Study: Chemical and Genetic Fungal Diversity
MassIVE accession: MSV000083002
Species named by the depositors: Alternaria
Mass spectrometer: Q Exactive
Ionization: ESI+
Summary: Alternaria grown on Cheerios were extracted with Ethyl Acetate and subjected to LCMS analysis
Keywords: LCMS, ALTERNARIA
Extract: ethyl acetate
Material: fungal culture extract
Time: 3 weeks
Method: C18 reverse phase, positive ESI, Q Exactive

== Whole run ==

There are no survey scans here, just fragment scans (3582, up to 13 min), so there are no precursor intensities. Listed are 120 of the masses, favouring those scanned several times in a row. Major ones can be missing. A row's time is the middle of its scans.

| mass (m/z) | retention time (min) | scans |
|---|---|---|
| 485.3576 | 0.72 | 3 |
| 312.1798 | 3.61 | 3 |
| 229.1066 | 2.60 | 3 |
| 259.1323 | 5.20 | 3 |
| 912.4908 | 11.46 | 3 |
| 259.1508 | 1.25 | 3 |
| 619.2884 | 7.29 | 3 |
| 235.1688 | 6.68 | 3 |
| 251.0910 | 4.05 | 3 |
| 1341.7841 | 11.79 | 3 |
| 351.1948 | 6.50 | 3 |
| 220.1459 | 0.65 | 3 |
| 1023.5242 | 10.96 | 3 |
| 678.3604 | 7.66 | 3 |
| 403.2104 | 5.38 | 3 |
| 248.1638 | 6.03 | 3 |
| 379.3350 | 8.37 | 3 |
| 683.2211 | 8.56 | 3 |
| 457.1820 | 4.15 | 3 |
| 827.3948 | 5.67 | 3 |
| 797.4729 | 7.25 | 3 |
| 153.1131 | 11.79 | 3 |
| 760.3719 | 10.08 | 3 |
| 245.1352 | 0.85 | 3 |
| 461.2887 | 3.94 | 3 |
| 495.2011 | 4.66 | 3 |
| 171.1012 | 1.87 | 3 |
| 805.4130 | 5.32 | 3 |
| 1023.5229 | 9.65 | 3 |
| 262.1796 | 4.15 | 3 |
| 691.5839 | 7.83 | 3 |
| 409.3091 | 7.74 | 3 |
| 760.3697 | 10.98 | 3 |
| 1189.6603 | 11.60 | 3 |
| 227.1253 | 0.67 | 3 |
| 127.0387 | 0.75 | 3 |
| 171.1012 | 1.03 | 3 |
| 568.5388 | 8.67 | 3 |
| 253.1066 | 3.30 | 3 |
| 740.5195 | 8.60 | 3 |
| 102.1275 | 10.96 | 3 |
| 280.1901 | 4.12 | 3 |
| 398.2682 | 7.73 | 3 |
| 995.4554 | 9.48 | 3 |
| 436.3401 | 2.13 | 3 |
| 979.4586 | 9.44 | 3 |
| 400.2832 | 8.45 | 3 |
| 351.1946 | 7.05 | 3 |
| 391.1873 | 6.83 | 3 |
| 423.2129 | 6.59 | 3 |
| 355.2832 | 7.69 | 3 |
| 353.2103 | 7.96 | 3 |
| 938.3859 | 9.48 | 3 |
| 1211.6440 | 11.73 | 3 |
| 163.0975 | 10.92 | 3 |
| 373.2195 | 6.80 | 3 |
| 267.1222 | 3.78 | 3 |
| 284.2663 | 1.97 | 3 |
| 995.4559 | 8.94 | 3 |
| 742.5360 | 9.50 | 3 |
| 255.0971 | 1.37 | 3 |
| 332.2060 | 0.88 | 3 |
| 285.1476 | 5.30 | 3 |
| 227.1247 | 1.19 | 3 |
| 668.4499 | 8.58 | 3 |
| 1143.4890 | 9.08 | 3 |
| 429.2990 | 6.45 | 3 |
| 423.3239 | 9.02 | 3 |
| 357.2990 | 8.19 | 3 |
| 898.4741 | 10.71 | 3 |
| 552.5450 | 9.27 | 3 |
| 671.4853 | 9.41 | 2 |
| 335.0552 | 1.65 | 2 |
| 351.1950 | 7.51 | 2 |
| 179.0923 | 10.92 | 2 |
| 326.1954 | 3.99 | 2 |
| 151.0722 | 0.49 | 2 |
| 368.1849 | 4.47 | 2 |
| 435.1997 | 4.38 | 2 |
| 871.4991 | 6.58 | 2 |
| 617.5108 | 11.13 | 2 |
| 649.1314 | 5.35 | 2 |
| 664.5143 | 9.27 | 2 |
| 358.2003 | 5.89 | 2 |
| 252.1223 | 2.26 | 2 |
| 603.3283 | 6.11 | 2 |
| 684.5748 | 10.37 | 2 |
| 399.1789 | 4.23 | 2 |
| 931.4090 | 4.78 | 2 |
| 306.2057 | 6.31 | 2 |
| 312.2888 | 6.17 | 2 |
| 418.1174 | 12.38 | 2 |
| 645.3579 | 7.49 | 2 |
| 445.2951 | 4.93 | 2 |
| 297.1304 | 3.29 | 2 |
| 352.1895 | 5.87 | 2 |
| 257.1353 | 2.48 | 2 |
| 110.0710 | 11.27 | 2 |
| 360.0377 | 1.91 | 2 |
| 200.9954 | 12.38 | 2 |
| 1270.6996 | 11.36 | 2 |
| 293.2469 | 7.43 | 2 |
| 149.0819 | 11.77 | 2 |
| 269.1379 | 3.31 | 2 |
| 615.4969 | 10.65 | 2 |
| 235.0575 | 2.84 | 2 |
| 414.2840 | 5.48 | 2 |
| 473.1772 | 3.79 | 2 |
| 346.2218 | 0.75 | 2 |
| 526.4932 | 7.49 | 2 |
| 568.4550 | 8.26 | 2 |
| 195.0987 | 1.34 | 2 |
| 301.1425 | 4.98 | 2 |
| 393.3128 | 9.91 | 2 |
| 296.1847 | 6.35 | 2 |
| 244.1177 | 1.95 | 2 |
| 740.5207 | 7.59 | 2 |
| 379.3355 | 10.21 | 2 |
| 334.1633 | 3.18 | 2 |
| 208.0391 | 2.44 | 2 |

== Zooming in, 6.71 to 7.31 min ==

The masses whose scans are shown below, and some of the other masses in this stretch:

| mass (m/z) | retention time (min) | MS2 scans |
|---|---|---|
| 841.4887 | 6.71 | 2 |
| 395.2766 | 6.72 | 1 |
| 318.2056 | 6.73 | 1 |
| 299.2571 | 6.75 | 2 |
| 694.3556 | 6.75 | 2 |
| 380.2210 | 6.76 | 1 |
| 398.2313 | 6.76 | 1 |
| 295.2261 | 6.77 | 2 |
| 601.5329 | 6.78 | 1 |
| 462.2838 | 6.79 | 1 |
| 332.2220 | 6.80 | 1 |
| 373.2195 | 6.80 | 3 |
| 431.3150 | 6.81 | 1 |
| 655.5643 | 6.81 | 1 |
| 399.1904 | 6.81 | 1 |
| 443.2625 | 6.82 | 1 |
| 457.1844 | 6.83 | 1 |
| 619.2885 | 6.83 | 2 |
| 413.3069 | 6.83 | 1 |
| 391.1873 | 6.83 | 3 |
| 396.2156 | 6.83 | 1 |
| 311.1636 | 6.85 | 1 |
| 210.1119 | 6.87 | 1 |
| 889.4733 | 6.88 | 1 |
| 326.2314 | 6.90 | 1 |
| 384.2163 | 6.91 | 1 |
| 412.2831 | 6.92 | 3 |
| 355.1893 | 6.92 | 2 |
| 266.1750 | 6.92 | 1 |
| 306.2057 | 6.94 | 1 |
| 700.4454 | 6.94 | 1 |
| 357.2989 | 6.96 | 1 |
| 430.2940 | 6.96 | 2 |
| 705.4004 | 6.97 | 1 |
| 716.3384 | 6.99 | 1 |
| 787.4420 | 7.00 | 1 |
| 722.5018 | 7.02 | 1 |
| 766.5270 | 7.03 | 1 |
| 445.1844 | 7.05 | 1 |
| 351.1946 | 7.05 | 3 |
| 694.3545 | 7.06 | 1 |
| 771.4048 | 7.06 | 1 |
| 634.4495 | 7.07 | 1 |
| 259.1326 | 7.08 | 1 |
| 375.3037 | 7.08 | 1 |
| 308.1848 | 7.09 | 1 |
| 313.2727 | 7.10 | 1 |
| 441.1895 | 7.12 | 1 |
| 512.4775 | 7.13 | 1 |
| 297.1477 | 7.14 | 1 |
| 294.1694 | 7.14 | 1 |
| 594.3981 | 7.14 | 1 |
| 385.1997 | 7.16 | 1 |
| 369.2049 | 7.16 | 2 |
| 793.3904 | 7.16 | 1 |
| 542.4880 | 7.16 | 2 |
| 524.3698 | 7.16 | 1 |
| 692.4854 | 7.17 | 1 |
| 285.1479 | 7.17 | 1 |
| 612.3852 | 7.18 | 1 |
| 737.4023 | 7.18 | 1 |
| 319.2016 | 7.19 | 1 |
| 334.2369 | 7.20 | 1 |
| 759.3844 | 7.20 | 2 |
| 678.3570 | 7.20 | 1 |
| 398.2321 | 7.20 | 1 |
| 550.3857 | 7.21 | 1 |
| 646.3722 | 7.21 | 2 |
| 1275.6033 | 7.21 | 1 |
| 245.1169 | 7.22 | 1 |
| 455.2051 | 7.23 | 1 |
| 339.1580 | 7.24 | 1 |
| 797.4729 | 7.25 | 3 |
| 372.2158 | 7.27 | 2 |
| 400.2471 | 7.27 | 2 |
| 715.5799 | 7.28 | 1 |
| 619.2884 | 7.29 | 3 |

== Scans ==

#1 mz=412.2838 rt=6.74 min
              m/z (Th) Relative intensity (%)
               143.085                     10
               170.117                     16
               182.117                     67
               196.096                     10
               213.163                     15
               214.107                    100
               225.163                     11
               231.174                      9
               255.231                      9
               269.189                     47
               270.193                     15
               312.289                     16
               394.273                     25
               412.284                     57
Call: Ion C26H38NO3+, likely [M+H]+ of C26H37NO3; structure open. Estimated probability 0.81. Likely class: Prenol lipids.
Peak assignments:
- m/z 143.085 C11H11+
- m/z 170.117 C9H16NO2+
- m/z 182.117 C10H16NO2+
- m/z 196.096 C10H14NO3+
- m/z 213.163 C16H21+ (loss of C10H17NO3)
- m/z 225.163 C17H21+ (loss of C9H17NO3)
- m/z 231.174 C16H23O+ (loss of C10H15NO2)
- m/z 255.231 C16H31O2+ (loss of C10H7NO)
- m/z 269.189 C19H25O+ (loss of C7H13NO2)
- m/z 394.273 C26H36NO2+ (loss of H2O)
- m/z 412.284 C26H38NO3+ precursor

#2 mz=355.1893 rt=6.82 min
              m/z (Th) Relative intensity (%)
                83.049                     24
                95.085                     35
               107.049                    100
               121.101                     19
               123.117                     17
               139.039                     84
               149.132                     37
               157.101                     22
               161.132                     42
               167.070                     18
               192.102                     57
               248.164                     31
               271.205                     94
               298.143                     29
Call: Ion formula probably C22H27O4+. This spectrum alone may not be enough to confirm it. Estimated probability 0.57.
Peak assignments:
- m/z 83.049 C5H7O+
- m/z 95.085 C7H11+
- m/z 107.049 C7H7O+
- m/z 121.101 C9H13+
- m/z 123.117 C9H15+
- m/z 139.039 C7H7O3+
- m/z 149.132 C11H17+
- m/z 157.101 C12H13+ (loss of C10H14O4)
- m/z 161.132 C12H17+ (loss of C10H10O4)
- m/z 167.070 C9H11O3+ (loss of C13H16O)
- m/z 271.205 C19H27O+ (loss of C3O3)

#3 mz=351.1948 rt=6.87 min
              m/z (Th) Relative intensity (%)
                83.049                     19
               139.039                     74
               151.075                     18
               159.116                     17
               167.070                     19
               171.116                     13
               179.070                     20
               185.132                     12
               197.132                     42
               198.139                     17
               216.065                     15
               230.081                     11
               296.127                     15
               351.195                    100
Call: Ion formula probably C23H27O3+. Estimated probability 0.89.
Peak assignments:
- m/z 83.049 C5H7O+
- m/z 139.039 C7H7O3+
- m/z 151.075 C9H11O2+
- m/z 159.116 C12H15+ (loss of C11H12O3)
- m/z 167.070 C9H11O3+ (loss of C14H16)
- m/z 171.116 C13H15+ (loss of C10H12O3)
- m/z 179.070 C10H11O3+ (loss of C13H16)
- m/z 185.132 C14H17+ (loss of C9H10O3)
- m/z 197.132 C15H17+ (loss of C8H10O3)
- m/z 198.139 C15H18+•
- m/z 351.195 C23H27O3+ precursor

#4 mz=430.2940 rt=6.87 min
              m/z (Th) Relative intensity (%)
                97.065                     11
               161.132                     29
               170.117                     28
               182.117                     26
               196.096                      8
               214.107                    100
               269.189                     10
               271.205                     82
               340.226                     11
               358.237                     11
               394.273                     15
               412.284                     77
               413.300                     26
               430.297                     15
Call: Level 3: C26H39NO4 | [M+H]+ | CCC(C)c1c(O)c(C(=O)C2C3C(C)CC(C)CC3C=CC2C2(C)OC2C)c(O)n1C or isomer.
Peak assignments:
- m/z 97.065 C6H9O+
- m/z 161.132 C12H17+
- m/z 170.117 C9H16NO2+
- m/z 182.117 C10H16NO2+
- m/z 196.096 C10H14NO3+
- m/z 214.107 C10H16NO4+
- m/z 340.226 C22H30NO2+ (loss of C4H10O2)
- m/z 358.237 C22H32NO3+ (loss of C4H8O)
- m/z 394.273 C26H36NO2+ (loss of 2 H2O)
- m/z 412.284 C26H38NO3+ (loss of H2O)
- m/z 430.297 C26H40NO4+ precursor

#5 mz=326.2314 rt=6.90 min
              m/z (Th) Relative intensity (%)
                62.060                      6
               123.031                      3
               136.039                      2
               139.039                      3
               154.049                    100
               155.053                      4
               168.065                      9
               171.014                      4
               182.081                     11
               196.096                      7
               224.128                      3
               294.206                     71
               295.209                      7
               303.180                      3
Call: Ion formula probably C18H32NO4+. Estimated probability 0.78.
Peak assignments:
- m/z 62.060 C2H8NO+
- m/z 154.049 C7H8NO3+ (loss of C11H24O)
- m/z 168.065 C8H10NO3+ (loss of C10H22O)
- m/z 182.081 C9H12NO3+ (loss of C9H20O)
- m/z 196.096 C10H14NO3+ (loss of C8H18O)
- m/z 294.206 C17H28NO3+ (loss of CH4O)

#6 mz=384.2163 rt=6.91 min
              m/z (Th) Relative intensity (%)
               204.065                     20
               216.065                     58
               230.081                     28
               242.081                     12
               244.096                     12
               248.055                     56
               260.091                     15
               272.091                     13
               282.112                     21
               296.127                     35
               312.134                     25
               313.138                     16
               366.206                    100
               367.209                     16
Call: Ion C23H30NO4+, likely [M+H]+ of C23H29NO4; structure open. Estimated probability 0.81.
Candidates for C23H29NO4 [M+H]+, with the chance of each:
- CCC=C(C)CC(C)CC(C)C(=O)c1c(O)c(-c2ccc(O)cc2)c[nH]c1=O (in silico): 11%
- something else: 89%
Peak assignments:
- m/z 204.065 C11H10NO3+ (loss of C12H20O)
- m/z 216.065 C12H10NO3+ (loss of C11H20O)
- m/z 230.081 C13H12NO3+ (loss of C10H18O)
- m/z 242.081 C14H12NO3+ (loss of C9H18O)
- m/z 244.096 C14H14NO3+ (loss of C9H16O)
- m/z 260.091 C14H14NO4+ (loss of C9H16)
- m/z 272.091 C15H14NO4+ (loss of C8H16)
- m/z 282.112 C17H16NO3+ (loss of C6H14O)
- m/z 296.127 C18H18NO3+ (loss of C5H12O)
- m/z 312.134 C19H20O4+•
- m/z 366.206 C23H28NO3+ (loss of H2O)

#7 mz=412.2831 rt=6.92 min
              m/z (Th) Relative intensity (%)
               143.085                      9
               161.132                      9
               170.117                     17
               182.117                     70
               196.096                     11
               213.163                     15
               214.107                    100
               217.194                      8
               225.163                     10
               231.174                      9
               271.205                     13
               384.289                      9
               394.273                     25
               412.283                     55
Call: Ion formula C26H38NO3+; adduct and structure open. Estimated probability 0.99. Likely class: Prenol lipids.
Peak assignments:
- m/z 143.085 C11H11+
- m/z 161.132 C12H17+
- m/z 170.117 C9H16NO2+
- m/z 182.117 C10H16NO2+
- m/z 196.096 C10H14NO3+
- m/z 213.163 C16H21+ (loss of C10H17NO3)
- m/z 217.194 C16H25+ (loss of C10H13NO3)
- m/z 225.163 C17H21+ (loss of C9H17NO3)
- m/z 231.174 C16H23O+ (loss of C10H15NO2)
- m/z 271.205 C19H27O+ (loss of C7H11NO2)
- m/z 384.289 C25H38NO2+ (loss of CO)
- m/z 394.273 C26H36NO2+ (loss of H2O)
- m/z 412.283 C26H38NO3+ precursor

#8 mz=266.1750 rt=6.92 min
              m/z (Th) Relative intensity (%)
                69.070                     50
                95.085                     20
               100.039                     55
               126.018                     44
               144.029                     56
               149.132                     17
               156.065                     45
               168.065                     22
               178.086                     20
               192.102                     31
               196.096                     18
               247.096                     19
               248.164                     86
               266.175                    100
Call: Ion C15H24NO3+, likely [M+H]+ of C15H23NO3; structure open. Estimated probability 0.80.
Peak assignments:
- m/z 69.070 C5H9+ (loss of C10H15NO3)
- m/z 95.085 C7H11+ (loss of C8H13NO3)
- m/z 100.039 C4H6NO2+ (loss of C11H18O)
- m/z 126.018 C5H4NO3+ (loss of C10H20)
- m/z 149.132 C11H17+ (loss of C4H7NO3)
- m/z 156.065 C7H10NO3+ (loss of C8H14)
- m/z 168.065 C8H10NO3+ (loss of C7H14)
- m/z 178.086 C10H12NO2+ (loss of C5H12O)
- m/z 192.102 C11H14NO2+ (loss of C4H10O)
- m/z 196.096 C10H14NO3+ (loss of C5H10)
- m/z 248.164 C15H22NO2+ (loss of H2O)
- m/z 266.175 C15H24NO3+ precursor

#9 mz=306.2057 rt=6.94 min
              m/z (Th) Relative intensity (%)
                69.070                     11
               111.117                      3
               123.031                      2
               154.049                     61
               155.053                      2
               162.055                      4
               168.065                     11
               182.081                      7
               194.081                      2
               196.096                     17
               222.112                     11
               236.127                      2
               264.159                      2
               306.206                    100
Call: Ion C18H28NO3+, likely [M+H]+ of C18H27NO3; structure open. Estimated probability 0.98.
Candidates for C18H27NO3 [M+H]+, with the chance of each:
- C=CC1(C)CC(C)CC(C)C1c1c(OC)ccn(OC)c1=O: 10%
- CCC1Oc2ccn(OC)c(=O)c2C2C(C)CC(C)CC12C (in silico): 4%
- CCCC1Oc2ccn(O)c(=O)c2C2C(C)CC(C)CC12C (in silico): 3%
- something else: 83%
Peak assignments:
- m/z 69.070 C5H9+
- m/z 111.117 C8H15+ (loss of C10H13NO3)
- m/z 154.049 C7H8NO3+ (loss of C11H20)
- m/z 162.055 C9H8NO2+ (loss of C9H20O)
- m/z 168.065 C8H10NO3+ (loss of C10H18)
- m/z 182.081 C9H12NO3+ (loss of C9H16)
- m/z 196.096 C10H14NO3+ (loss of C8H14)
- m/z 222.112 C12H16NO3+ (loss of C6H12)
- m/z 306.206 C18H28NO3+ precursor

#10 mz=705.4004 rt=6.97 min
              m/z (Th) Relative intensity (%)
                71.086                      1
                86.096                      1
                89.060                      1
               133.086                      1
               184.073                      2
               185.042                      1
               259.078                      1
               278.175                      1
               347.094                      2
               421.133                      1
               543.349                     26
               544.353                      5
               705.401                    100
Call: Ion C33H62NaO14+, likely [M+Na]+ of C33H62O14; structure open. Estimated probability 0.98. Likely class: Glycerolipids.
Peak assignments:
- m/z 347.094 C12H20NaO10+
- m/z 543.349 C27H52NaO9+ (loss of C6H10O5)
- m/z 705.401 C33H62NaO14+ precursor

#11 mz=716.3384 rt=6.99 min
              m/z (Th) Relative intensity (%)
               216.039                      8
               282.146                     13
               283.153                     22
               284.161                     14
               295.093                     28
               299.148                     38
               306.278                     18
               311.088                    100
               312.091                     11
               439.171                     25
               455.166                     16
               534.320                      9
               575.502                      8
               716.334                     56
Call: Ranked ion formulas (unconfirmed): C34H55NO13P+ 0.17.

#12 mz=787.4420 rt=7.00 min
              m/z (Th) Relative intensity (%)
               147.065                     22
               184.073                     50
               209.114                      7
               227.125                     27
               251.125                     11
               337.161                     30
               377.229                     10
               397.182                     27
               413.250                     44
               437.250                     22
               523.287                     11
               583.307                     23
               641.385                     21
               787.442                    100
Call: Precursor loses C6H10O4 to 641.385.

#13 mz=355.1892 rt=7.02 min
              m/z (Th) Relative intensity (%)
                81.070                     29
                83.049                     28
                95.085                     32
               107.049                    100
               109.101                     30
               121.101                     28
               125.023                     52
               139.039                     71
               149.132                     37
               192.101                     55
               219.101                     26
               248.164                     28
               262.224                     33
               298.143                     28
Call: Low-mass fragments fit 149.132 C11H17+, 139.039 C7H7O3+, 125.023 C6H5O3+, 121.101 C9H13+, 109.101 C8H13+, 107.049 C7H7O+, 95.085 C7H11+, 83.049 C5H7O+, 81.070 C6H9+.

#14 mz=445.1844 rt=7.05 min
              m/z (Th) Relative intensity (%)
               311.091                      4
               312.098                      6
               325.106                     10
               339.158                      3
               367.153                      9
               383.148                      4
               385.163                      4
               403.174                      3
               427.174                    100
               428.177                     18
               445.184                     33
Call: Ion formula C24H29O8+; adduct and structure open. Estimated probability 0.95.
Peak assignments:
- m/z 325.106 C19H17O5+ (loss of C5H12O3)
- m/z 367.153 C22H23O5+ (loss of C2H6O3)
- m/z 383.148 C22H23O6+ (loss of C2H6O2)
- m/z 385.163 C22H25O6+ (loss of C2H4O2)
- m/z 427.174 C24H27O7+ (loss of H2O)
- m/z 445.184 C24H29O8+ precursor

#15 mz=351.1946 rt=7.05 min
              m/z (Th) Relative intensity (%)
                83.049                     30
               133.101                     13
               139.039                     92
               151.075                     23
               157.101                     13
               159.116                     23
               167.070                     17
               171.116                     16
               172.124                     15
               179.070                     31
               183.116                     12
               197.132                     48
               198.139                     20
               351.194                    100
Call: Ion formula probably C23H27O3+. Estimated probability 0.89.
Peak assignments:
- m/z 83.049 C5H7O+
- m/z 133.101 C10H13+
- m/z 139.039 C7H7O3+
- m/z 151.075 C9H11O2+
- m/z 157.101 C12H13+ (loss of C11H14O3)
- m/z 159.116 C12H15+ (loss of C11H12O3)
- m/z 167.070 C9H11O3+ (loss of C14H16)
- m/z 171.116 C13H15+ (loss of C10H12O3)
- m/z 172.124 C13H16+•
- m/z 179.070 C10H11O3+ (loss of C13H16)
- m/z 183.116 C14H15+ (loss of C9H12O3)
- m/z 197.132 C15H17+ (loss of C8H10O3)
- m/z 198.139 C15H18+•
- m/z 351.194 C23H27O3+ precursor

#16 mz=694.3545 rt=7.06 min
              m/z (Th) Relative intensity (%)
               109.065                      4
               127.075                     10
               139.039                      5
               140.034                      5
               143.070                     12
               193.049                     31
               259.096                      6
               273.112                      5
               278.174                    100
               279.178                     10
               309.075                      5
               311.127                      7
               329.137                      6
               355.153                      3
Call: Low-mass fragments fit 143.070 C7H11O3+, 139.039 C7H7O3+, 127.075 C7H11O2+.

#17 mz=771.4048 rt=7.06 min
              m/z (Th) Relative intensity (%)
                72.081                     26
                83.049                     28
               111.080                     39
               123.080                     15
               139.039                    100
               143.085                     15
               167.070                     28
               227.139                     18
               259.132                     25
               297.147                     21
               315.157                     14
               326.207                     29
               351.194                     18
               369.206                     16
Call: Low-mass fragments fit 143.085 C11H11+, 139.039 C7H7O3+, 123.080 C8H11O+, 111.080 C7H11O+, 83.049 C5H7O+, 72.081 C4H10N+.

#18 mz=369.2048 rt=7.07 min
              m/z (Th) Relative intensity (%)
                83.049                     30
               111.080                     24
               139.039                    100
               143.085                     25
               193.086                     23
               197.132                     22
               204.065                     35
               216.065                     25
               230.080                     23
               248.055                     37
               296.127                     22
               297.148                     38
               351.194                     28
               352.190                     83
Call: Ion C23H29O4+, likely [M+H]+ of C23H28O4; structure open. Estimated probability 0.80.
Peak assignments:
- m/z 83.049 C5H7O+
- m/z 111.080 C7H11O+
- m/z 139.039 C7H7O3+
- m/z 143.085 C11H11+
- m/z 193.086 C11H13O3+ (loss of C12H16O)
- m/z 197.132 C15H17+ (loss of C8H12O4)
- m/z 297.148 C19H21O3+ (loss of C4H8O)
- m/z 351.194 C23H27O3+ (loss of H2O)

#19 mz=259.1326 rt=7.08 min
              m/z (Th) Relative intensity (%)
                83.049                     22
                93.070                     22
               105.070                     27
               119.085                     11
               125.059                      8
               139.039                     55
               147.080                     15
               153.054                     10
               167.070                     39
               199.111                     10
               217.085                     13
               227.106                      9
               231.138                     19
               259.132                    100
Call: Ion formula C16H19O3+; adduct and structure open. Estimated probability 1.00.
Peak assignments:
- m/z 83.049 C5H7O+ (loss of C11H12O2)
- m/z 93.070 C7H9+ (loss of C9H10O3)
- m/z 105.070 C8H9+ (loss of C8H10O3)
- m/z 119.085 C9H11+ (loss of C7H8O3)
- m/z 125.059 C7H9O2+ (loss of C9H10O)
- m/z 139.039 C7H7O3+ (loss of C9H12)
- m/z 147.080 C10H11O+ (loss of C6H8O2)
- m/z 153.054 C8H9O3+ (loss of C8H10)
- m/z 167.070 C9H11O3+ (loss of C7H8)
- m/z 199.111 C14H15O+ (loss of C2H4O2)
- m/z 217.085 C13H13O3+ (loss of C3H6)
- m/z 227.106 C15H15O2+ (loss of CH4O)
- m/z 231.138 C15H19O2+ (loss of CO)
- m/z 259.132 C16H19O3+ precursor

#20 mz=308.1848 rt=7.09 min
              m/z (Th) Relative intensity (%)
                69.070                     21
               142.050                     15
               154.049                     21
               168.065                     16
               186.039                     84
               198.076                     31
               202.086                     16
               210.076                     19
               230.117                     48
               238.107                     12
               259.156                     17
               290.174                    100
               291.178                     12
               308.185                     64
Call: Ion C17H26NO4+, likely [M+H]+ of C17H25NO4; structure open. Estimated probability 0.98.
Peak assignments:
- m/z 69.070 C5H9+
- m/z 142.050 C6H8NO3+ (loss of C11H18O)
- m/z 154.049 C7H8NO3+ (loss of C10H18O)
- m/z 168.065 C8H10NO3+ (loss of C9H16O)
- m/z 198.076 C9H12NO4+ (loss of C8H14)
- m/z 210.076 C10H12NO4+ (loss of C7H14)
- m/z 230.117 C14H16NO2+
- m/z 238.107 C12H16NO4+ (loss of C5H10)
- m/z 259.156 C16H21NO2+•
- m/z 290.174 C17H24NO3+ (loss of H2O)
- m/z 308.185 C17H26NO4+ precursor

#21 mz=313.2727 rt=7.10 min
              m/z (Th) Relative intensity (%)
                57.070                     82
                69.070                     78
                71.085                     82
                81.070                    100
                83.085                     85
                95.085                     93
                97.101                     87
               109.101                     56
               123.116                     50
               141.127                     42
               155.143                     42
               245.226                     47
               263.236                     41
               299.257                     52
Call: Ion formula C19H37O3+; adduct and structure open. Estimated probability 1.00.
Peak assignments:
- m/z 57.070 C4H9+
- m/z 69.070 C5H9+
- m/z 71.085 C5H11+
- m/z 81.070 C6H9+
- m/z 83.085 C6H11+
- m/z 95.085 C7H11+
- m/z 97.101 C7H13+
- m/z 109.101 C8H13+
- m/z 123.116 C9H15+ (loss of C10H22O3)
- m/z 141.127 C9H17O+ (loss of C10H20O2)
- m/z 155.143 C10H19O+ (loss of C9H18O2)
- m/z 245.226 C18H29+
- m/z 263.236 C18H31O+
- m/z 299.257 C18H35O3+ (loss of CH2)

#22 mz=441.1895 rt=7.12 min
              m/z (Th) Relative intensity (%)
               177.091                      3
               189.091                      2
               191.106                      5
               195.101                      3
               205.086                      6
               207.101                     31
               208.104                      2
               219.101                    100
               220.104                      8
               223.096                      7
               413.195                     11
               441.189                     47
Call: Ion C25H29O7+, likely [M+H]+ of C25H28O7; structure open. Estimated probability 0.85.
Candidates for C25H28O7 [M+H]+, with the chance of each:
- Dicitrinone G, CC1=C2C(=COC(C)C2C)C(=O)C(Cc2c(O)c(C)c3c(c2O)C(=O)OC(C)C3C)=C1O: 18%
- CC1=C2C(=COC(C)C2C)C(=O)C(CC2=C(O)C3(C)OC34C(=COC(C)C4C)C2=O)=C1O (in silico): 3%
- something else: 79%
Peak assignments:
- m/z 191.106 C12H15O2+
- m/z 205.086 C12H13O3+
- m/z 207.101 C12H15O3+
- m/z 219.101 C13H15O3+
- m/z 223.096 C12H15O4+
- m/z 413.195 C24H29O6+ (loss of CO)
- m/z 441.189 C25H29O7+ precursor

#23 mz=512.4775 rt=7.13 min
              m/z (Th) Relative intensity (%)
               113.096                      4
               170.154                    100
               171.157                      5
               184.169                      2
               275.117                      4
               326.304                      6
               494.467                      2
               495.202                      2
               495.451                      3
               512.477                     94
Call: Ion formula probably C30H62N3O3+. Estimated probability 0.67.
Peak assignments:
- m/z 113.096 C7H13O+
- m/z 170.154 C10H20NO+
- m/z 326.304 C20H40NO2+ (loss of C10H22N2O)
- m/z 512.477 C30H62N3O3+ precursor

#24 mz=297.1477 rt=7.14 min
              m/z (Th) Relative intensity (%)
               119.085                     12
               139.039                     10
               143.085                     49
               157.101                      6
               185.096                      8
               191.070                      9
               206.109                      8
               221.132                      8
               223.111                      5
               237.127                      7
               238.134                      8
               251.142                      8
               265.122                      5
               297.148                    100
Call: Ion formula C19H21O3+; adduct and structure open. Estimated probability 0.98.
Peak assignments:
- m/z 119.085 C9H11+ (loss of C10H10O3)
- m/z 139.039 C7H7O3+ (loss of C12H14)
- m/z 143.085 C11H11+ (loss of C8H10O3)
- m/z 157.101 C12H13+ (loss of C7H8O3)
- m/z 185.096 C13H13O+ (loss of C6H8O2)
- m/z 191.070 C11H11O3+ (loss of C8H10)
- m/z 206.109 C16H14+•
- m/z 221.132 C17H17+ (loss of C2H4O3)
- m/z 223.111 C16H15O+ (loss of C3H6O2)
- m/z 237.127 C17H17O+ (loss of C2H4O2)
- m/z 238.134 C17H18O+•
- m/z 251.142 C18H19O+ (loss of CH2O2)
- m/z 265.122 C18H17O2+ (loss of CH4O)
- m/z 297.148 C19H21O3+ precursor

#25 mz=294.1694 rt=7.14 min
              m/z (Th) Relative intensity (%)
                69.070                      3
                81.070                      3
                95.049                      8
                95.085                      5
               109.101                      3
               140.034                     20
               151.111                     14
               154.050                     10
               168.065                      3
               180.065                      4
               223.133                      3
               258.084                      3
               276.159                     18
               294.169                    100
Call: Ion formula C16H24NO4+; adduct and structure open. Estimated probability 1.00.
Peak assignments:
- m/z 69.070 C5H9+
- m/z 81.070 C6H9+
- m/z 95.049 C6H7O+ (loss of C10H17NO3)
- m/z 95.085 C7H11+ (loss of C9H13NO4)
- m/z 109.101 C8H13+ (loss of C8H11NO4)
- m/z 140.034 C6H6NO3+ (loss of C10H18O)
- m/z 151.111 C10H15O+ (loss of C6H9NO3)
- m/z 154.050 C7H8NO3+ (loss of C9H16O)
- m/z 168.065 C8H10NO3+ (loss of C8H14O)
- m/z 180.065 C9H10NO3+ (loss of C7H14O)
- m/z 223.133 C13H19O3+ (loss of C3H5NO)
- m/z 276.159 C16H22NO3+ (loss of H2O)
- m/z 294.169 C16H24NO4+ precursor

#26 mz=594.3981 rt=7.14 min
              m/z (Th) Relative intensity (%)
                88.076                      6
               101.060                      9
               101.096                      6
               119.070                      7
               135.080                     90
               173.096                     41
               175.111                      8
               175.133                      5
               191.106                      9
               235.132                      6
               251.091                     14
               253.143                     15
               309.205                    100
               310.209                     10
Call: Ion C33H56NO8+, likely [M+NH4]+ of C33H52O8; structure open. Estimated probability 0.98. Likely class: Benzene and substituted derivatives.
Candidates for C33H52O8 [M+NH4]+, with the chance of each:
- CCCCOCCOCC(O)COc1ccc(C(C)(C)c2ccc(OCC(O)COCCOCCCC)cc2)cc1 (in silico): 21%
- something else: 79%
Peak assignments:
- m/z 101.060 C5H9O2+
- m/z 101.096 C6H13O+
- m/z 119.070 C5H11O3+
- m/z 135.080 C9H11O+
- m/z 173.096 C12H13O+
- m/z 175.111 C12H15O+
- m/z 175.133 C9H19O3+
- m/z 191.106 C12H15O2+
- m/z 235.132 C14H19O3+
- m/z 251.091 C13H15O5+
- m/z 253.143 C14H21O4+
- m/z 309.205 C18H29O4+

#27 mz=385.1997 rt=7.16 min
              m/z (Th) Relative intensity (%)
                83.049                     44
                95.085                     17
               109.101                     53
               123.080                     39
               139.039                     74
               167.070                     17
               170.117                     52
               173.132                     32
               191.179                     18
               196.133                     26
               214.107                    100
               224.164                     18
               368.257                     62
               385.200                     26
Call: Ion C23H29O5+, likely [M+H]+ of C23H28O5; structure open. Estimated probability 0.78.
Peak assignments:
- m/z 83.049 C5H7O+
- m/z 95.085 C7H11+
- m/z 109.101 C8H13+
- m/z 123.080 C8H11O+
- m/z 139.039 C7H7O3+
- m/z 167.070 C9H11O3+
- m/z 173.132 C13H17+
- m/z 191.179 C14H23+ (loss of C9H6O5)
- m/z 385.200 C23H29O5+ precursor

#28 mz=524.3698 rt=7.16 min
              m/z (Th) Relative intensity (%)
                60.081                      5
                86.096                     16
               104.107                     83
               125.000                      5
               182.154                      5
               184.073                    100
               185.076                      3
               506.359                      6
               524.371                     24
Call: Level 3: LPC 18:0 | C26H54NO7P | [M+H]+.
Peak assignments:
- m/z 60.081 C3H10N+
- m/z 86.096 C5H12N+
- m/z 104.107 C5H14NO+
- m/z 125.000 C2H6O4P+
- m/z 182.154 C11H20NO+
- m/z 184.073 C5H15NO4P+
- m/z 506.359 C26H53NO6P+ (loss of H2O)
- m/z 524.371 C26H55NO7P+ precursor

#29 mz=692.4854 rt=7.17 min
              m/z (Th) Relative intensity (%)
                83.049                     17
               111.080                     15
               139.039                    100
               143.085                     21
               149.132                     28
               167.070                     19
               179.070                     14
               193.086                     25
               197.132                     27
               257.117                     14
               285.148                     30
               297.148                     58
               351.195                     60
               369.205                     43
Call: Ranked ion formulas (unconfirmed): C36H71NO9P+ 0.61; C43H66NO6+ 0.13. If right, neutral C36H70NO9P, [M+H]+. Under C36H71NO9P+: assigned ions: 369.205 C23H29O4+, 351.195 C23H27O3+, 297.148 C19H21O3+, 285.148 C18H21O3+, 257.117 C16H17O3+, 197.132 C15H17+, 193.086 C11H13O3+, 179.070 C10H11O3+, 167.070 C9H11O3+, 149.132 C11H17+, 143.085 C11H11+, 139.039 C7H7O3+, 111.080 C7H11O+, 83.049 C5H7O+.

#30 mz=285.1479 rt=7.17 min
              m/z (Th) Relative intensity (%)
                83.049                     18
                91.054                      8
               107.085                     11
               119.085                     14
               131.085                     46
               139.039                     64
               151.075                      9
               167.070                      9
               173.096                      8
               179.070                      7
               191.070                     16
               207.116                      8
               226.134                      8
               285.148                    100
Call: Ion formula C18H21O3+; adduct and structure open. Estimated probability 1.00.
Peak assignments:
- m/z 83.049 C5H7O+
- m/z 91.054 C7H7+ (loss of C11H14O3)
- m/z 107.085 C8H11+ (loss of C10H10O3)
- m/z 119.085 C9H11+ (loss of C9H10O3)
- m/z 131.085 C10H11+ (loss of C8H10O3)
- m/z 139.039 C7H7O3+ (loss of C11H14)
- m/z 151.075 C9H11O2+ (loss of C9H10O)
- m/z 167.070 C9H11O3+ (loss of C9H10)
- m/z 173.096 C12H13O+ (loss of C6H8O2)
- m/z 179.070 C10H11O3+ (loss of C8H10)
- m/z 191.070 C11H11O3+ (loss of C7H10)
- m/z 207.116 C16H15+ (loss of C2H6O3)
- m/z 226.134 C16H18O+•
- m/z 285.148 C18H21O3+ precursor

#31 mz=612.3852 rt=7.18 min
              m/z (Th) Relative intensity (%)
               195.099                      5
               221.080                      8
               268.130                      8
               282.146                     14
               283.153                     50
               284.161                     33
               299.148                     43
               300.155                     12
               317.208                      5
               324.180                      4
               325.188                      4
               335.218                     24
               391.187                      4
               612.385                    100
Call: Ion formula probably C31H54N3O9+. A better scan would help confirm this. Estimated probability 0.70.
Peak assignments:
- m/z 195.099 C9H13N3O2+•
- m/z 221.080 C12H13O4+
- m/z 268.130 C14H20O5+•
- m/z 282.146 C15H22O5+•
- m/z 283.153 C15H23O5+
- m/z 299.148 C15H23O6+
- m/z 300.155 C13H22N3O5+
- m/z 317.208 C15H29N2O5+
- m/z 324.180 C17H26NO5+
- m/z 335.218 C18H29N3O3+•
- m/z 612.385 C31H54N3O9+ precursor

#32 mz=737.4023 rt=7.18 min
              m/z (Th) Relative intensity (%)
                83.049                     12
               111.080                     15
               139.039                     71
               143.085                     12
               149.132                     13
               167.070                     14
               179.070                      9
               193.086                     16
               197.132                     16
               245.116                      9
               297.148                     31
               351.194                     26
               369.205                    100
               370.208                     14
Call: Elutes with scan 18, and together they fit one molecule, C23H28O4, as [M+H]+ there and [2M+H]+ here. So this ion is probably C46H57O8+.
Peak assignments:
- m/z 83.049 C5H7O+
- m/z 111.080 C7H11O+
- m/z 139.039 C7H7O3+
- m/z 143.085 C11H11+
- m/z 149.132 C11H17+
- m/z 167.070 C9H11O3+
- m/z 179.070 C10H11O3+
- m/z 193.086 C11H13O3+
- m/z 197.132 C15H17+
- m/z 245.116 C15H17O3+
- m/z 297.148 C19H21O3+
- m/z 351.194 C23H27O3+
- m/z 369.205 C23H29O4+

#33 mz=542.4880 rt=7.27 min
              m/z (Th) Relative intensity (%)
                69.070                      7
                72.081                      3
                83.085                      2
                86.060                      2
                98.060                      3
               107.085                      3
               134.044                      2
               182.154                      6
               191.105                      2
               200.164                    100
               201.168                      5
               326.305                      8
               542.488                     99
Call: Ion formula probably C31H64N3O4+. Estimated probability 0.58.
Peak assignments:
- m/z 69.070 C5H9+
- m/z 182.154 C11H20NO+
- m/z 200.164 C11H22NO2+
- m/z 326.305 C20H40NO2+
- m/z 542.488 C31H64N3O4+ precursor

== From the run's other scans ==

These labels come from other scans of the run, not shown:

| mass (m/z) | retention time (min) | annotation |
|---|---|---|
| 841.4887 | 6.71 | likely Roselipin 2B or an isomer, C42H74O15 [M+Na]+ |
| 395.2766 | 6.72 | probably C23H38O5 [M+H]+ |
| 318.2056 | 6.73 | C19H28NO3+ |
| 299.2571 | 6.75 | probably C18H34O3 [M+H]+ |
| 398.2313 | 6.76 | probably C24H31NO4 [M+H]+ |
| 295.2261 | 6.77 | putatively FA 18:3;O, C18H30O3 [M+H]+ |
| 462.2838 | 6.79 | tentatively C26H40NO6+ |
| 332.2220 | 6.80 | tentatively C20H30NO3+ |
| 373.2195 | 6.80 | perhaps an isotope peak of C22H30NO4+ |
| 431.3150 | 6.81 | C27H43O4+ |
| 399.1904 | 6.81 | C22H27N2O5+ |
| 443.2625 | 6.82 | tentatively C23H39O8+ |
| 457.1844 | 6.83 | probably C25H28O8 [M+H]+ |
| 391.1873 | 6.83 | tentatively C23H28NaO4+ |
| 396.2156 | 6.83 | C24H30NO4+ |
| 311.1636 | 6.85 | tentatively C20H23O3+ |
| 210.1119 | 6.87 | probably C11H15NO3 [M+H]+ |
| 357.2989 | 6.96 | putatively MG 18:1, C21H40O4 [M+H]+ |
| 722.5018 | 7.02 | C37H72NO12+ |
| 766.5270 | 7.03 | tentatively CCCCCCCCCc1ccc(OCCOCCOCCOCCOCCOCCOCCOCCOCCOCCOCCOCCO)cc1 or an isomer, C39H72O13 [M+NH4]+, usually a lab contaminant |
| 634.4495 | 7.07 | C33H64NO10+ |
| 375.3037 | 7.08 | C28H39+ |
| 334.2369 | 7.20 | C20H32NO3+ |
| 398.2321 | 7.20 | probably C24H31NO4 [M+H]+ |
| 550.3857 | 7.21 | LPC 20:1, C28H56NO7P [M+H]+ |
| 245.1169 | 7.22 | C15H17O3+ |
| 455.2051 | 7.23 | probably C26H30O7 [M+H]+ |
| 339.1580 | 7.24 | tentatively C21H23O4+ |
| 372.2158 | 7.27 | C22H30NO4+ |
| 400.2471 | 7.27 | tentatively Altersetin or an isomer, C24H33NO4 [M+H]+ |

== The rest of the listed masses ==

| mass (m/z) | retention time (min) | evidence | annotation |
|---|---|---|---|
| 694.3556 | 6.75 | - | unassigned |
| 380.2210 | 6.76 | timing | probably [M+H-H2O]+ of the molecule that gives 398.2313 (C24H31NO4) |
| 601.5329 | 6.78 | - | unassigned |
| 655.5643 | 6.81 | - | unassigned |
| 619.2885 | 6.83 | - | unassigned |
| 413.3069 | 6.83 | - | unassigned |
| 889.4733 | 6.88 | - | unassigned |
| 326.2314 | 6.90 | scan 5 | tentatively C18H32NO4+ |
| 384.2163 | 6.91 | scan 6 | probably C23H29NO4 [M+H]+ |
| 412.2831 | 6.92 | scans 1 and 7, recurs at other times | probably C26H37NO3 [M+H]+ (perhaps background, or a peak's tail) |
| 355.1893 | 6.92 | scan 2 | tentatively C22H27O4+ |
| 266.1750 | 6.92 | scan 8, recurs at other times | probably C15H23NO3 [M+H]+ (perhaps background, or a peak's tail) |
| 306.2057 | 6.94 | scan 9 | probably C18H27NO3 [M+H]+ |
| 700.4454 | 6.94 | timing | probably [M+NH4]+ of the molecule that gives 705.4004 (C33H62O14) |
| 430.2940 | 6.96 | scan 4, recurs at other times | tentatively CCC(C)c1c(O)c(C(=O)C2C3C(C)CC(C)CC3C=CC2C2(C)OC2C)c(O)n1C or an isomer, C26H39NO4 [M+H]+ (perhaps background, or a peak's tail) |
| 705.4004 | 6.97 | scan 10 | probably C33H62O14 [M+Na]+ |
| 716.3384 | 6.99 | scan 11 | unassigned |
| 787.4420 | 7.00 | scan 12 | unassigned |
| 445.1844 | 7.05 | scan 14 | C24H29O8+ |
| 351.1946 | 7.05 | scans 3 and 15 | tentatively C23H27O3+ |
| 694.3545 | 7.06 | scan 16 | unassigned |
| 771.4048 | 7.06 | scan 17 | unassigned |
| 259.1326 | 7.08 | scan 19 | C16H19O3+ |
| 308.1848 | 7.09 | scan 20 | probably C17H25NO4 [M+H]+ |
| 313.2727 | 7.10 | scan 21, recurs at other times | C19H37O3+ (perhaps background, or a peak's tail) |
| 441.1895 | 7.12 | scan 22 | probably C25H28O7 [M+H]+ |
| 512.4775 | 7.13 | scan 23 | tentatively C30H62N3O3+ |
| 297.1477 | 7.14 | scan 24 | C19H21O3+ |
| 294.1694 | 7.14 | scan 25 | C16H24NO4+ |
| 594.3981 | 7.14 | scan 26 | probably C33H52O8 [M+NH4]+ |
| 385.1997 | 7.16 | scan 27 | probably C23H28O5 [M+H]+ |
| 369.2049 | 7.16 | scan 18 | probably C23H28O4 [M+H]+ |
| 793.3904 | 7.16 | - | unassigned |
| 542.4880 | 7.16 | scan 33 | tentatively C31H64N3O4+ |
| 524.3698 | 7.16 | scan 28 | LPC 18:0, C26H54NO7P [M+H]+ |
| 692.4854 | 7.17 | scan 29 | unassigned |
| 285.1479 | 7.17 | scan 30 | C18H21O3+ |
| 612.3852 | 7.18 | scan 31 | tentatively C31H54N3O9+ |
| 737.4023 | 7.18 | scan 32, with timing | probably [2M+H]+ of the molecule that gives 369.2049 (C23H28O4) |
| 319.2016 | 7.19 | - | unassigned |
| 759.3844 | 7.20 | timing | probably [2M+Na]+ of the molecule that gives 369.2049 (C23H28O4) |
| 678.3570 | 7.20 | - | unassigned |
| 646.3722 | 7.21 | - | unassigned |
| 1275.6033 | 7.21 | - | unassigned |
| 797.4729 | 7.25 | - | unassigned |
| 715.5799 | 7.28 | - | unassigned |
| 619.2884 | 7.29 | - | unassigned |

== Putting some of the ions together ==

- At 6.76 min, 2 masses probably come from one molecule, C24H31NO4: 398.2313 [M+H]+ and 380.2210 [M+H-H2O]+.
- At 6.97 min, 2 masses probably come from one molecule, C33H62O14: 705.4004 [M+Na]+ and 700.4454 [M+NH4]+.
- At 7.16 min, 3 masses probably come from one molecule, C23H28O4: 369.2049 [M+H]+, 737.4023 [2M+H]+ and 759.3844 [2M+Na]+.